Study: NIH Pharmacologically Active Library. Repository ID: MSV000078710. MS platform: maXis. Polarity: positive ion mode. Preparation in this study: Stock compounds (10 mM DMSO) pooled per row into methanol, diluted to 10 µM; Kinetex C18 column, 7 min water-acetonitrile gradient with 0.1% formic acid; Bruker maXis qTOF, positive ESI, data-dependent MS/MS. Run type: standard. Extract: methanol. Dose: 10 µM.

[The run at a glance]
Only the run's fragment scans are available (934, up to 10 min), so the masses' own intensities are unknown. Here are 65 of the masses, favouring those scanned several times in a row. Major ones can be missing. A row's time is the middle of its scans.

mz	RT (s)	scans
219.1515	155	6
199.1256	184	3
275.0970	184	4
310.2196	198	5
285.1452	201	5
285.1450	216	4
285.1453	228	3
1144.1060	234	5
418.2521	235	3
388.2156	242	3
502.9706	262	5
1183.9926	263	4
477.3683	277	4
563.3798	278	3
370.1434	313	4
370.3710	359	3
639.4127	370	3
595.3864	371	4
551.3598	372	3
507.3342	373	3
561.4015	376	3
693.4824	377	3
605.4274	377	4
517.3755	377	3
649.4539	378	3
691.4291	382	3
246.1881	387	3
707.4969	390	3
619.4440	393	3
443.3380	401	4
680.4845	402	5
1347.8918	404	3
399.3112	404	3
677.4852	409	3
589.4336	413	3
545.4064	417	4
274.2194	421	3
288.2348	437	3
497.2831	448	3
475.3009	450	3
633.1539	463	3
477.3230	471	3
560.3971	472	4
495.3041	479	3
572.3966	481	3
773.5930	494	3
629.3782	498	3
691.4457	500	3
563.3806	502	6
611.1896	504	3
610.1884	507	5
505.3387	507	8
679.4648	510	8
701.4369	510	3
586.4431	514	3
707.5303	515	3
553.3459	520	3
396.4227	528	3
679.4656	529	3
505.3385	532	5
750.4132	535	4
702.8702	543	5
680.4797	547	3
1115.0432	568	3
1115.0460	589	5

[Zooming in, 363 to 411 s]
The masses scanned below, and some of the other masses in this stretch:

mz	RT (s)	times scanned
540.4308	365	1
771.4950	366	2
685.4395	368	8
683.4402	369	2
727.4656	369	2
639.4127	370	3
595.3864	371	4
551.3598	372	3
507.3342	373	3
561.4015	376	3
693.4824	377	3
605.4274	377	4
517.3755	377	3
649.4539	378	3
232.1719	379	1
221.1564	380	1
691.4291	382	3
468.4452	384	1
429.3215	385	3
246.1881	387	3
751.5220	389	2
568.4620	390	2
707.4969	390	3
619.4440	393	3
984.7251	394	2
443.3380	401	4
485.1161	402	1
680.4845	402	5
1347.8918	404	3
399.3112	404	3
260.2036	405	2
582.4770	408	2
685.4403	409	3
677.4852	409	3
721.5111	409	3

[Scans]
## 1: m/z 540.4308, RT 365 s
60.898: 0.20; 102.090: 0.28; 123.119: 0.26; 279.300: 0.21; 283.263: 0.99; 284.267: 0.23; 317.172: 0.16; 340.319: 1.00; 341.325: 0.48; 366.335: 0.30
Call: Ion formula probably C31H58NO6+. A better scan would help confirm this.

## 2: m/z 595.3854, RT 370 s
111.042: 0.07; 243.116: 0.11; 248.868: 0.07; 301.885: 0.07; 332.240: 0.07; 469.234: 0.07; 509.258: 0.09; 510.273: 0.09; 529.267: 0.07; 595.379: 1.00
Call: Ion formula probably C33H55O9+. A better scan would help confirm this.

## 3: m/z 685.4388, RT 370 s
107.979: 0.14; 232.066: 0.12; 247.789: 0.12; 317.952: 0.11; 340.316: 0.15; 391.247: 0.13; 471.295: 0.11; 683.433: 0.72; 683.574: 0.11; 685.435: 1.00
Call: Ion formula probably C42H63NaO4P+. This ion alone may not settle the call.

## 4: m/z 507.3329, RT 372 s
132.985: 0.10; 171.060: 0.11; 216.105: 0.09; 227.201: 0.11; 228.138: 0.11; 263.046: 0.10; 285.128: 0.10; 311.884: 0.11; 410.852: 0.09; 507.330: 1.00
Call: Ion formula probably C29H47O7+. A better scan would help confirm this.

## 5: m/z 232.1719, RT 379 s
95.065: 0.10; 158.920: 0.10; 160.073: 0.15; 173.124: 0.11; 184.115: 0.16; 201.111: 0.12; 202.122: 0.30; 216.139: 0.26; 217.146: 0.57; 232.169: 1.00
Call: Ion formula probably C15H22NO+.

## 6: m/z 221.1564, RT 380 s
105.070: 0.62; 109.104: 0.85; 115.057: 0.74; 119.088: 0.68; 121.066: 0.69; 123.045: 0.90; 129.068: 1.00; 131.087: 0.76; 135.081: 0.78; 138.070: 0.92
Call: Ion formula probably C14H21O2+. A better scan would help confirm this. Much of the strong signal is not assigned to this ion.

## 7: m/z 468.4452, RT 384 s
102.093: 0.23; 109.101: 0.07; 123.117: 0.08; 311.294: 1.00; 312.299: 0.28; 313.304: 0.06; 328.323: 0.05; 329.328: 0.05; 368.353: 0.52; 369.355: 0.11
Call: [M+H]+ of C29H57NO3; a weak lead is CCCCCCCCCCCCCCCCCC(=O)OCCN1C(C)(C)CC(O)CC1(C)C or something close to it.
Annotated peaks:
368.353 C23H46NO2+
328.323 C20H42NO2+
311.294 C20H39O2+
123.117 C9H15+
109.101 C8H13+
102.093 C5H12NO+

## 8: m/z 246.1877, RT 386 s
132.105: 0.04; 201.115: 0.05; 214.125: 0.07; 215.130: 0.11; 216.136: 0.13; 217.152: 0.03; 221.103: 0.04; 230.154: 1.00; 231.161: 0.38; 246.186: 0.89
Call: Ion C16H24NO+, likely [M+H]+ of C16H23NO; structure open.
Annotated peaks:
246.186 precursor
230.154 C15H20NO+
216.136 C14H18NO+
Ranked candidates for C16H23NO [M+H]+:
5,7-ditert-butyl-2-methyl-1,3-benzoxazole, Cc1nc2cc(C(C)(C)C)cc(C(C)(C)C)c2o1 (0.33)
6,8-ditert-butyl-2H-pyrano[2,3-c]pyridine, CC(C)(C)c1cc2c(c(C(C)(C)C)n1)OCC=C2 (0.04)
not listed (0.63)

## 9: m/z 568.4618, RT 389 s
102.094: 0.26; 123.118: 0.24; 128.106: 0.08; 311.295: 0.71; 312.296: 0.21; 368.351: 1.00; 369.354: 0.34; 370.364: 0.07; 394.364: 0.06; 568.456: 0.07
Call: Ion C33H62NO6+, likely [M+H]+ of C33H61NO6; structure open.
Annotated peaks:
568.456 precursor
394.364 C25H48NO2+
370.364 C23H48NO2+
368.351 C23H46NO2+
311.295 C20H39O2+
128.106 C7H14NO+
Ranked candidates for C33H61NO6 [M+H]+:
CCCCCCCCCCCCCCCCCC(=O)OCCN1C(C)(C)CC(OC(=O)CCC(=O)O)CC1(C)C (in silico) (0.22)
not listed (0.78)

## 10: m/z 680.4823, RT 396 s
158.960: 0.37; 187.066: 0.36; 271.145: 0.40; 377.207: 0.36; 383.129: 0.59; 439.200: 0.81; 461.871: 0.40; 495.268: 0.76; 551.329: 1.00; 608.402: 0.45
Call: Ion formula C42H67NO4P+; adduct and structure open. This ion alone may not settle the call.

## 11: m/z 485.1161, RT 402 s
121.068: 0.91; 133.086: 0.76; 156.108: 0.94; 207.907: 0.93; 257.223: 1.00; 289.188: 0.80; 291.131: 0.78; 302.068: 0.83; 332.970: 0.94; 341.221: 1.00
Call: Ion formula probably C23H21F3N2NaO3S+. This ion alone may not settle the call. Much of the strong signal is not assigned to this ion.

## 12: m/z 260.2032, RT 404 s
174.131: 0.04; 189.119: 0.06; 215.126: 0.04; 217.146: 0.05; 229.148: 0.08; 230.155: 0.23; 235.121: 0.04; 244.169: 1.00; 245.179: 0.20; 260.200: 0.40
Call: Ion C17H26NO+, likely [M+H]+ of C17H25NO; structure open.
Annotated peaks:
260.200 precursor
244.169 C16H22NO+
230.155 C15H20NO+

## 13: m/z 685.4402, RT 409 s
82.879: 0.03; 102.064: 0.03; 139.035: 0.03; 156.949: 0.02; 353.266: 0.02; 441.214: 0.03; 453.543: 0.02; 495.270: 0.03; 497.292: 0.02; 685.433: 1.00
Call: Ion formula probably C42H63NaO4P+. This ion alone may not settle the call.

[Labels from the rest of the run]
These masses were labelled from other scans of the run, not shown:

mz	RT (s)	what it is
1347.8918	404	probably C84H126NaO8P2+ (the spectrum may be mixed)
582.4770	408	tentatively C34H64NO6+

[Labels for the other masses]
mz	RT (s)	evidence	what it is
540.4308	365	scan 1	tentatively C31H58NO6+
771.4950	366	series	probably a PEG-type polymer or detergent, one of a series 44.026 Da apart in neutral mass
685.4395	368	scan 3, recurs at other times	tentatively C42H63NaO4P+ (perhaps background, or a peak's tail)
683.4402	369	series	probably a PEG-type polymer or detergent, one of a series 44.026 Da apart in neutral mass
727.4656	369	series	probably a PEG-type polymer or detergent, one of a series 44.026 Da apart in neutral mass
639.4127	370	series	probably a PEG-type polymer or detergent, one of a series 44.026 Da apart in neutral mass
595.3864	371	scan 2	tentatively C33H55O9+, in a PEG-type series, so probably a contaminant
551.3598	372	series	probably a PEG-type polymer or detergent, one of a series 44.026 Da apart in neutral mass
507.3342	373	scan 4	tentatively C29H47O7+, in a PEG-type series, so probably a contaminant
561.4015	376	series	probably a PEG-type polymer or detergent, one of a series 44.026 Da apart in neutral mass
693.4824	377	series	probably a PEG-type polymer or detergent, one of a series 44.026 Da apart in neutral mass
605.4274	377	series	probably a PEG-type polymer or detergent, one of a series 44.026 Da apart in neutral mass
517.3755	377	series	probably a PEG-type polymer or detergent, one of a series 44.026 Da apart in neutral mass
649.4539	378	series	probably a PEG-type polymer or detergent, one of a series 44.026 Da apart in neutral mass
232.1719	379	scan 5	tentatively C15H22NO+
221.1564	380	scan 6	tentatively C14H21O2+ (the spectrum may be mixed)
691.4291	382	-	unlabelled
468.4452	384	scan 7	tentatively CCCCCCCCCCCCCCCCCC(=O)OCCN1C(C)(C)CC(O)CC1(C)C or an isomer, C29H57NO3 [M+H]+, usually a lab contaminant
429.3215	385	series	probably a PEG-type polymer or detergent, one of a series 44.026 Da apart in neutral mass
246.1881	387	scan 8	probably C16H23NO [M+H]+
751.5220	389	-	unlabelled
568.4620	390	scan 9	probably C33H61NO6 [M+H]+
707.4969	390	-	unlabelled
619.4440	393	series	probably a PEG-type polymer or detergent, one of a series 44.026 Da apart in neutral mass
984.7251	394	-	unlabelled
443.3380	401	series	probably a PEG-type polymer or detergent, one of a series 44.026 Da apart in neutral mass
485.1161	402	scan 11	tentatively C23H21F3N2NaO3S+ (the spectrum may be mixed)
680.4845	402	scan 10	probably C42H67NO4P+
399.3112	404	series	probably a PEG-type polymer or detergent, one of a series 44.026 Da apart in neutral mass
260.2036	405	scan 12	probably C17H25NO [M+H]+
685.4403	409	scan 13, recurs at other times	tentatively C42H63NaO4P+ (perhaps background, or a peak's tail)
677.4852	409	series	probably a PEG-type polymer or detergent, one of a series 44.026 Da apart in neutral mass
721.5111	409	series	probably a PEG-type polymer or detergent, one of a series 44.026 Da apart in neutral mass